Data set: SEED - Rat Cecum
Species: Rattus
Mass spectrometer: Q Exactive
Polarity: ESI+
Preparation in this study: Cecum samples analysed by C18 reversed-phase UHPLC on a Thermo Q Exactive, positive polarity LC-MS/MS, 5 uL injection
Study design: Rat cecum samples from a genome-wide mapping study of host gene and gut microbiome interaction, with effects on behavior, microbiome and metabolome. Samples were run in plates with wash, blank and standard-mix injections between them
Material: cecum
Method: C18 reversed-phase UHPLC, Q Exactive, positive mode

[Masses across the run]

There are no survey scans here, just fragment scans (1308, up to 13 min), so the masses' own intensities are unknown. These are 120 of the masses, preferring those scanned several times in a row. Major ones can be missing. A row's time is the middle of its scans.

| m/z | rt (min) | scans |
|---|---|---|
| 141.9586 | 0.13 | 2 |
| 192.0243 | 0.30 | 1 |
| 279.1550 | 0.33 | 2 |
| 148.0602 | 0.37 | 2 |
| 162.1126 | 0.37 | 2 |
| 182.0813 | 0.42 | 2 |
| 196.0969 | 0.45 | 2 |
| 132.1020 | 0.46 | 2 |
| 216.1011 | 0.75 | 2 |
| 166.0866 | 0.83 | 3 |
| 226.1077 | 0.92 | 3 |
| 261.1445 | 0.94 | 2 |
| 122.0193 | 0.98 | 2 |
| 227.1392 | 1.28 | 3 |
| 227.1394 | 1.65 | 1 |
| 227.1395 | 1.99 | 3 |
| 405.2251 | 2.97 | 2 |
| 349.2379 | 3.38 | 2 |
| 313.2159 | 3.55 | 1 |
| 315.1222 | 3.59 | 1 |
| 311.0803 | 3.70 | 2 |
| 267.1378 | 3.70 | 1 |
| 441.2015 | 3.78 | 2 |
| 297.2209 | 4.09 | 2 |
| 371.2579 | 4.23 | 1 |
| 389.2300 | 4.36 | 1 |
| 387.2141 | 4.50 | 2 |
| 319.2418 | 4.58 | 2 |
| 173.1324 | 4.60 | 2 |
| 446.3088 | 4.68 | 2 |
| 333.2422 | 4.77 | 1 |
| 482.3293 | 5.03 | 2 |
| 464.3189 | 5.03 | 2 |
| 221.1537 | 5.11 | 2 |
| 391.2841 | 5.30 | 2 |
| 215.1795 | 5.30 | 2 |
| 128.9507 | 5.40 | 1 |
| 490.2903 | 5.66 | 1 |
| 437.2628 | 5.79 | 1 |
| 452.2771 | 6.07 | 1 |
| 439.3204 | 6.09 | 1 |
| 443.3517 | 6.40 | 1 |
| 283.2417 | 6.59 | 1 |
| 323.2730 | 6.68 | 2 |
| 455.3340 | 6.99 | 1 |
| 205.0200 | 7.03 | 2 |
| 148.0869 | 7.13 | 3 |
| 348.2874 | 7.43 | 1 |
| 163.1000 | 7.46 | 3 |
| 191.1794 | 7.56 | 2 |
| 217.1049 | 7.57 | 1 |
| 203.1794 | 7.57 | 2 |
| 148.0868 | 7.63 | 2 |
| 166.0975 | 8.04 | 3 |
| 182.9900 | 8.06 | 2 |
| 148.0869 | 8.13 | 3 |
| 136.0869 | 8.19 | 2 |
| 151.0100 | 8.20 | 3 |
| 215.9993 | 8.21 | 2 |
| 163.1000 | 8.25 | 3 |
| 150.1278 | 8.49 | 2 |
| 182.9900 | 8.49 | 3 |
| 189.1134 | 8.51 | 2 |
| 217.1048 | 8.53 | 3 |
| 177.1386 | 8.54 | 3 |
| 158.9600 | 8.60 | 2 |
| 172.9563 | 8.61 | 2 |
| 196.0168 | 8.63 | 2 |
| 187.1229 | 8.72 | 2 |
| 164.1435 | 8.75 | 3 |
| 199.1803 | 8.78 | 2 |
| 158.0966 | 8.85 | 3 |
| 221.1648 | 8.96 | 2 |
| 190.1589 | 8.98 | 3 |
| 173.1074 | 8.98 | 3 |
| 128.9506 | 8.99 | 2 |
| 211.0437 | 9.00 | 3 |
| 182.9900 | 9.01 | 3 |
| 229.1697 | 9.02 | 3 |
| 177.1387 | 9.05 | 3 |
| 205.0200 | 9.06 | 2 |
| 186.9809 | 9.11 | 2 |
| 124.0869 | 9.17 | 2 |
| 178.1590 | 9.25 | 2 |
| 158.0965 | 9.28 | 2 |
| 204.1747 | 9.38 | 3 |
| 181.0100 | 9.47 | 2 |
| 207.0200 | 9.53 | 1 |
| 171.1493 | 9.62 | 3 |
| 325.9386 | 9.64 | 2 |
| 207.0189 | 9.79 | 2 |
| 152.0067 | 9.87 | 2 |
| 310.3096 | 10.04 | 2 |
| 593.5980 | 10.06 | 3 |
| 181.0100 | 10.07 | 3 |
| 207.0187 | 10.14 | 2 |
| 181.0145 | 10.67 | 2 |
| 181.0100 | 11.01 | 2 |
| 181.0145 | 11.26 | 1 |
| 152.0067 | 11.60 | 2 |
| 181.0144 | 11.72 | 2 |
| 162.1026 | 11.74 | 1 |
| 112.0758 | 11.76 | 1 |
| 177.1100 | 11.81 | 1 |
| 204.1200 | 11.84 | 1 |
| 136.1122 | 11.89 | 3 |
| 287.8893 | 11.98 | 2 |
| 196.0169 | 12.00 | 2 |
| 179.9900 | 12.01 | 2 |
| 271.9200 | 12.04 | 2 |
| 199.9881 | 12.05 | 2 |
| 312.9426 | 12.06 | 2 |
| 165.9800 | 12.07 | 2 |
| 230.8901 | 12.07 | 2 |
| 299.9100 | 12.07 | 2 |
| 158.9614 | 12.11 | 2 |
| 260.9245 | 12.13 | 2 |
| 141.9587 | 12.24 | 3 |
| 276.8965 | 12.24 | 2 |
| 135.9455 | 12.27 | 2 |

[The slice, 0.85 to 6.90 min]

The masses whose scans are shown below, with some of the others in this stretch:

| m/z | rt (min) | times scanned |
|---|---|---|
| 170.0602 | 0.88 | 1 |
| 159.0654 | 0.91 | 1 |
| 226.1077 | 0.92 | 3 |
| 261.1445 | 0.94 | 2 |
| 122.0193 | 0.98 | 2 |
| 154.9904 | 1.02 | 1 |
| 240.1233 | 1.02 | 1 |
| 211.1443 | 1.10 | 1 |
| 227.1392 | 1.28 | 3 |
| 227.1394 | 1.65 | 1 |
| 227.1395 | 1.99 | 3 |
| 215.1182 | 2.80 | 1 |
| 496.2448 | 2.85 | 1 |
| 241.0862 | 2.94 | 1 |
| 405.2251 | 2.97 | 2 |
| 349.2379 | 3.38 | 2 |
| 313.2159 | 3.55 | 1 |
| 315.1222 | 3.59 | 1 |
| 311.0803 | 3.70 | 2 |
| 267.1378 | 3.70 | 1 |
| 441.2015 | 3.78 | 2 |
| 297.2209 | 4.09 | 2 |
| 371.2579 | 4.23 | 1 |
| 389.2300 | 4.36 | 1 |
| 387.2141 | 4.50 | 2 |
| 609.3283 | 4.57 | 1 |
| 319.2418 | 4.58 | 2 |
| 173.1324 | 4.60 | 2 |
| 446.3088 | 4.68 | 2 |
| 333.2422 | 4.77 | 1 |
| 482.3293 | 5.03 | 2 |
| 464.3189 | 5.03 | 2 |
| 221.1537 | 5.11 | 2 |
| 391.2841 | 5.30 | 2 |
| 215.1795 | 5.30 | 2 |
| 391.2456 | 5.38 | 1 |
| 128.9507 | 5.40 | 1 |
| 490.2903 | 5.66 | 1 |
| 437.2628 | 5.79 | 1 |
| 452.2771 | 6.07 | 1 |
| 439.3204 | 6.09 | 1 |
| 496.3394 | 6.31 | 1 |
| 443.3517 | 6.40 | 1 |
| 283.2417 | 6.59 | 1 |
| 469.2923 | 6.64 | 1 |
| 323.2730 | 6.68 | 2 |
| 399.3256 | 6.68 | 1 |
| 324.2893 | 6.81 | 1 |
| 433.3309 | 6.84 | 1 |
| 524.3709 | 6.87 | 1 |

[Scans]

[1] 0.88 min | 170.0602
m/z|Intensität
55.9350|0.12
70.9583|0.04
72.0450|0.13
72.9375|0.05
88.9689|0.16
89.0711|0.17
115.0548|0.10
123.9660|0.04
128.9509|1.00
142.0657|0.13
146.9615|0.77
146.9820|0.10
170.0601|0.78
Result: Ion formula C11H8NO+; adduct and structure open. Possibly formed in the source. Much of the strong signal is not assigned to this ion.

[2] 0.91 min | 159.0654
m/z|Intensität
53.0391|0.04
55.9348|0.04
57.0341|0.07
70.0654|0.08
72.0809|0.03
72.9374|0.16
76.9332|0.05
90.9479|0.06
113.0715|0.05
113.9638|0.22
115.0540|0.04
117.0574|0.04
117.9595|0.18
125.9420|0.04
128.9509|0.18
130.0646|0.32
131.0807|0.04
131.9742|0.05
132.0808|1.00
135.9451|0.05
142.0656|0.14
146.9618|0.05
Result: Tentative composition C7H11O4+. This scan alone may not settle the call. Much of the strong signal is not assigned to this ion.

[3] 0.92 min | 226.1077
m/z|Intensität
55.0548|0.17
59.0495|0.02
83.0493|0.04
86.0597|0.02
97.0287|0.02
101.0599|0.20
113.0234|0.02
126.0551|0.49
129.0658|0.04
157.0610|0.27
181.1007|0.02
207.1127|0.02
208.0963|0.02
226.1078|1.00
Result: Tentative composition C11H16NO4+.
Fragment ions:
55.0548: C4H7+
83.0493: C5H7O+
97.0287: C5H5O2+
101.0599: C5H9O2+
126.0551: C6H8NO2+
208.0963: C11H14NO3+
226.1078: C11H16NO4+ (precursor)
Structure candidates for C11H15NO4 [M+H]+, most likely first:
5-(3-hydroxy-2-methyl-4-oxo-1-pyridinyl)pentanoic acid, Cc1c(O)c(=O)ccn1CCCCC(=O)O: 0.35
not listed: 0.65

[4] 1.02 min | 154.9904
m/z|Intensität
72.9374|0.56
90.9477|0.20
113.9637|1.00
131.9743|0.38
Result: Reads as inorganic or metal-containing ion.

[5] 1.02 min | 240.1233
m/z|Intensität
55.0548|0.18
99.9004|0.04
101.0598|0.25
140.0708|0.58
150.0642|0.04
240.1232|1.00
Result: Likely formula C12H17NO4 ([M+H]+, ion C12H18NO4+). This scan alone may not settle the call.
Fragment ions:
55.0548: C4H7+
101.0598: C5H9O2+
140.0708: C7H10NO2+
240.1232: C12H18NO4+ (precursor)

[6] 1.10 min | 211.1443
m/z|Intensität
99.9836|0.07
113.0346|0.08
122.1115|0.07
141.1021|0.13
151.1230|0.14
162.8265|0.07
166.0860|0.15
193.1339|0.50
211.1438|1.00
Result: Ion formula C11H19N2O2+; adduct and structure open.
Fragment ions:
113.0346: C4H5N2O2+
141.1021: C7H13N2O+
151.1230: C9H15N2+
166.0860: C9H12NO2+
193.1339: C11H17N2O+
211.1438: C11H19N2O2+ (precursor)

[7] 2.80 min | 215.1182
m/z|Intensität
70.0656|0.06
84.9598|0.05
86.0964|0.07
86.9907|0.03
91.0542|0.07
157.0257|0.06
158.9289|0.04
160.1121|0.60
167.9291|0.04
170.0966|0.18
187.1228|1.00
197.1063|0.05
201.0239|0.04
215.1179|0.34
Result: Ion formula C13H15N2O+; adduct and structure open.
Fragment ions:
70.0656: C4H8N+
91.0542: C7H7+
160.1121: C11H14N+
170.0966: C12H12N+
187.1228: C12H15N2+
215.1179: C13H15N2O+ (precursor)

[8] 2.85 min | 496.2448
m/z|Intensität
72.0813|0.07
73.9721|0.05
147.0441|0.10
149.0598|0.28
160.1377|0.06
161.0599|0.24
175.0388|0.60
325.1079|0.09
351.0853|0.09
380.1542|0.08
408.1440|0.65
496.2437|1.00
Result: Likely formula C27H33N3O6 ([M+H]+, ion C27H34N3O6+).
Fragment ions:
72.0813: C4H10N+
147.0441: C9H7O2+
149.0598: C9H9O2+
161.0599: C10H9O2+
175.0388: C10H7O3+
325.1079: C19H17O5+
408.1440: C23H22NO6+
496.2437: C27H34N3O6+ (precursor)
Structure candidates for C27H33N3O6 [M+H]+, most likely first:
COc1c2ccc(c1OC)Oc1cc(ccc1O)C=CC(=O)NCCCNCCCCNC(=O)C=C2: 0.09
COc1ccc2cc1Oc1cc(cc(OC)c1O)C=CC(=O)NCCCCNCCCNC(=O)C=C2: 0.06
COc1cc2ccc1Oc1cc(cc(OC)c1O)C=CC(=O)NCCCCNCCCNC(=O)C=C2 (in silico): 0.04
COc1cc2ccc1Oc1cc(cc(OC)c1O)C=CC(=O)NCCCNCCCCNC(=O)C=C2 (in silico): 0.03
not listed: 0.78

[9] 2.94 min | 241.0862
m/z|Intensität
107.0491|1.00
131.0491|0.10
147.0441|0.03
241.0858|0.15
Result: Likely formula C15H12O3 ([M+H]+, ion C15H13O3+).
Fragment ions:
107.0491: C7H7O+
131.0491: C9H7O+
241.0858: C15H13O3+ (precursor)
Structure candidates, most likely first:
Phenoxodiol, Oc1ccc(C2=Cc3ccc(O)cc3OC2)cc1 as [M+H]+: 0.26
6a,11a-dihydro-6H-[1]benzofuro[3,2-c]chromen-3-ol, Oc1ccc2c(c1)OCC1c3ccccc3OC21 as [M+H]+: 0.06
tetrahydrodaidzein, Oc1ccc(C2COc3cc(O)ccc3C2O)cc1 as [M+H-H2O]+: 0.04
4-(2H-chromen-3-yl)benzene-1,3-diol, Oc1ccc(C2=Cc3ccccc3OC2)c(O)c1 as [M+H]+: 0.04
not listed: 0.60

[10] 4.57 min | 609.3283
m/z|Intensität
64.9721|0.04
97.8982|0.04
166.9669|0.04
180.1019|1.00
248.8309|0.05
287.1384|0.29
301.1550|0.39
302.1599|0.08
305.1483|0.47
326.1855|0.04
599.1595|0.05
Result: Tentative composition C33H45N4O7+. This scan alone may not settle the call.
Fragment ions:
180.1019: C10H14NO2+
287.1384: C16H19N2O3+
301.1550: C17H21N2O3+
305.1483: C16H21N2O4+
326.1855: C19H24N3O2+

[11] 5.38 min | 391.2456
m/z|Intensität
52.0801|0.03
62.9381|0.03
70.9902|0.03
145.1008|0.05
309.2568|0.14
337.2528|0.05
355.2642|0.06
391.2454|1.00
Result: Tentative composition C21H36NaO5+.

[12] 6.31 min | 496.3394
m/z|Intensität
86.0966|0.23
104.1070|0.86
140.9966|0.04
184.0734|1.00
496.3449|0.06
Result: Ion formula C24H51NO7P+; adduct and structure open. Class: Glycerophospholipids.
Fragment ions:
86.0966: C5H12N+
104.1070: C5H14NO+
184.0734: C5H15NO4P+
496.3449: C24H51NO7P+ (precursor)

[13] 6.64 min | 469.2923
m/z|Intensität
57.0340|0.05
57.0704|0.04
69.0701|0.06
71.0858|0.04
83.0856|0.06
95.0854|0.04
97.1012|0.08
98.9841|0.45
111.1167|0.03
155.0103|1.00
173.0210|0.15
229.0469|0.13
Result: [M+H]+ of LPG O-16:1, C22H45O8P.
Fragment ions:
57.0340: C3H5O+
57.0704: C4H9+
69.0701: C5H9+
71.0858: C5H11+
83.0856: C6H11+
97.1012: C7H13+
98.9841: H4O4P+
155.0103: C3H8O5P+
173.0210: C3H10O6P+
229.0469: C6H14O7P+

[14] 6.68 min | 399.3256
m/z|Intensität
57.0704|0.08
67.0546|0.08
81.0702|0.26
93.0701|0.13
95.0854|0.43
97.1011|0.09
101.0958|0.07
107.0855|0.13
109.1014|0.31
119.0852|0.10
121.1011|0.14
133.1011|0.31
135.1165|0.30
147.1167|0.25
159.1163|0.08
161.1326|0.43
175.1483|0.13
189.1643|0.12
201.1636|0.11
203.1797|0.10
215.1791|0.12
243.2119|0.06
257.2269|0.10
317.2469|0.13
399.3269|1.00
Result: Likely formula C27H46O4 ([M+H-2H2O]+, ion C27H43O2+). Class: Steroids and steroid derivatives.
Fragment ions:
57.0704: C4H9+
67.0546: C5H7+
81.0702: C6H9+
93.0701: C7H9+
95.0854: C7H11+
97.1011: C7H13+
101.0958: C6H13O+
107.0855: C8H11+
109.1014: C8H13+
119.0852: C9H11+
121.1011: C9H13+
133.1011: C10H13+
135.1165: C10H15+
147.1167: C11H15+
159.1163: C12H15+
161.1326: C12H17+
175.1483: C13H19+
189.1643: C14H21+
201.1636: C15H21+
203.1797: C15H23+
215.1791: C16H23+
257.2269: C19H29+
317.2469: C21H33O2+
399.3269: C27H43O2+ (precursor)
Structure candidates, most likely first:
3beta,7beta-Dihydroxy-5beta-cholestan-26-oic acid, CC(CCCC(C)C1CCC2C3C(O)CC4CC(O)CCC4(C)C3CCC12C)C(=O)O as [M+H-2H2O]+: 0.20
3-hydroxy-5-cholestenoic acid, CC(CCCC(C)C1CCC2C3CC=C4CC(O)CCC4(C)C3CCC12C)C(=O)O as [M+H-H2O]+: 0.20
not listed: 0.60

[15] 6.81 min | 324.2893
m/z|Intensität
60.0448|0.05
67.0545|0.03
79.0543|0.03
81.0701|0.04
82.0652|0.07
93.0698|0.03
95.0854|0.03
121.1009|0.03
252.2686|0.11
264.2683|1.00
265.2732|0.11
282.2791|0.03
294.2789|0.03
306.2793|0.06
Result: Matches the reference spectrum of Cer 18:1;O2/2:0: C20H39NO3, ion [M+H-H2O]+.
Fragment ions:
60.0448: C2H6NO+
67.0545: C5H7+
79.0543: C6H7+
81.0701: C6H9+
93.0698: C7H9+
95.0854: C7H11+
121.1009: C9H13+
252.2686: C17H34N+
264.2683: C18H34N+
282.2791: C18H36NO+
294.2789: C19H36NO+
306.2793: C20H36NO+

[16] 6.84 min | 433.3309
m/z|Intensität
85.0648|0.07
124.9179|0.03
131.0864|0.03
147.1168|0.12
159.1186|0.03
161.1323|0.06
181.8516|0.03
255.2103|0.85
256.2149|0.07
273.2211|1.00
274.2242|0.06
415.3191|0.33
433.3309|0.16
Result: Ion formula C27H45O4+; adduct and structure open.
Fragment ions:
85.0648: C5H9O+
147.1168: C11H15+
161.1323: C12H17+
255.2103: C19H27+
273.2211: C19H29O+
415.3191: C27H43O3+
433.3309: C27H45O4+ (precursor)

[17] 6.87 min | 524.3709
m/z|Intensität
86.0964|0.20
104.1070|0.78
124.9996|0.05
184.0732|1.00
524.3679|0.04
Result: Fragments are those of a lysophosphatidylcholine. Mass fits LPC 18:0, C26H54NO7P, as [M+H]+.
Fragment ions:
86.0964: C5H12N+
104.1070: C5H14NO+
124.9996: C2H6O4P+
184.0732: C5H15NO4P+
524.3679: C26H55NO7P+ (precursor)

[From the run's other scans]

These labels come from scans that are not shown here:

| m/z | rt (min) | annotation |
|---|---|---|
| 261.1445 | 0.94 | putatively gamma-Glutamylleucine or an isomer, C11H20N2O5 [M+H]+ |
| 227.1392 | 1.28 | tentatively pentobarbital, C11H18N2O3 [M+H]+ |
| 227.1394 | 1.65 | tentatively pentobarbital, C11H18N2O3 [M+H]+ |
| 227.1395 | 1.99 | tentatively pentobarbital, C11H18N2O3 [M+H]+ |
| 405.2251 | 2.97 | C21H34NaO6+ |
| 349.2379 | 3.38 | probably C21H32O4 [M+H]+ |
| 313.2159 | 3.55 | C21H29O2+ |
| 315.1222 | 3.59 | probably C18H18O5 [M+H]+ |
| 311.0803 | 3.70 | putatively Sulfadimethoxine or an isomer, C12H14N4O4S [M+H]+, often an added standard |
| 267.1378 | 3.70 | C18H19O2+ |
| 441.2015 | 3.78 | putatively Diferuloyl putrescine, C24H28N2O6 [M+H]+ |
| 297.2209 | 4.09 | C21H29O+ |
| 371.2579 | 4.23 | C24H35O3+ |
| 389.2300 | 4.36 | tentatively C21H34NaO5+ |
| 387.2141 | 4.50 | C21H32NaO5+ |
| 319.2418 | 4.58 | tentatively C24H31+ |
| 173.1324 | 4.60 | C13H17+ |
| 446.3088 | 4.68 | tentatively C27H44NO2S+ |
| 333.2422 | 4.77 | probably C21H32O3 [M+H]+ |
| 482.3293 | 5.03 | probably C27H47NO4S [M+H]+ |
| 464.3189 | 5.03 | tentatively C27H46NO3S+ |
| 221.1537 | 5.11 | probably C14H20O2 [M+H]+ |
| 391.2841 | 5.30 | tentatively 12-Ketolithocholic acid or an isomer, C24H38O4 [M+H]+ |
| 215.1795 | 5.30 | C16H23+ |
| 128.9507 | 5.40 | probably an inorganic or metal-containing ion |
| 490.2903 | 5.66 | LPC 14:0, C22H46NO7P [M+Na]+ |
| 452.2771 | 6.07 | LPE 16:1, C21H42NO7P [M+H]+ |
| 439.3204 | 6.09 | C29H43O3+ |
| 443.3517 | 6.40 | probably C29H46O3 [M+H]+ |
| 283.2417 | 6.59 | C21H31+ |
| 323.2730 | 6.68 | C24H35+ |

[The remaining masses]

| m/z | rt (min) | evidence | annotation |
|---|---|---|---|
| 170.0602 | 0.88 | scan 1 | probably C11H8NO+ (the spectrum may be mixed) |
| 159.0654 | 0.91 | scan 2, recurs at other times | tentatively C7H11O4+ (the spectrum may be mixed) (perhaps background, or a peak's tail) |
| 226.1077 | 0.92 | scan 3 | tentatively C11H16NO4+ |
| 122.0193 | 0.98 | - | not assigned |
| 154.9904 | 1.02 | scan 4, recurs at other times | probably an inorganic or metal-containing ion (perhaps background, or a peak's tail) |
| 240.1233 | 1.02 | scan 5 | probably C12H17NO4 [M+H]+ |
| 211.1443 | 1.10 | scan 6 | C11H19N2O2+ |
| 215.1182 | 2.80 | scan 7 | C13H15N2O+ |
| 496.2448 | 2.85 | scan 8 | probably C27H33N3O6 [M+H]+ |
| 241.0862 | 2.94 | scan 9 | probably C15H12O3 [M+H]+ |
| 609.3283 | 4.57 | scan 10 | tentatively C33H45N4O7+ |
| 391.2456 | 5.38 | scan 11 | tentatively C21H36NaO5+ |
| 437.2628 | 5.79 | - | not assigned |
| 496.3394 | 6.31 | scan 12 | C24H51NO7P+ |
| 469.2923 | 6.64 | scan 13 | LPG O-16:1, C22H45O8P [M+H]+ |
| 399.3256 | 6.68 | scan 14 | probably C27H46O4 [M+H-2H2O]+ |
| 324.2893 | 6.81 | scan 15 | putatively Cer 18:1;O2/2:0, C20H39NO3 [M+H-H2O]+ |
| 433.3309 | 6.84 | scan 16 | C27H45O4+ |
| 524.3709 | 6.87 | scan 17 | LPC 18:0, C26H54NO7P [M+H]+ |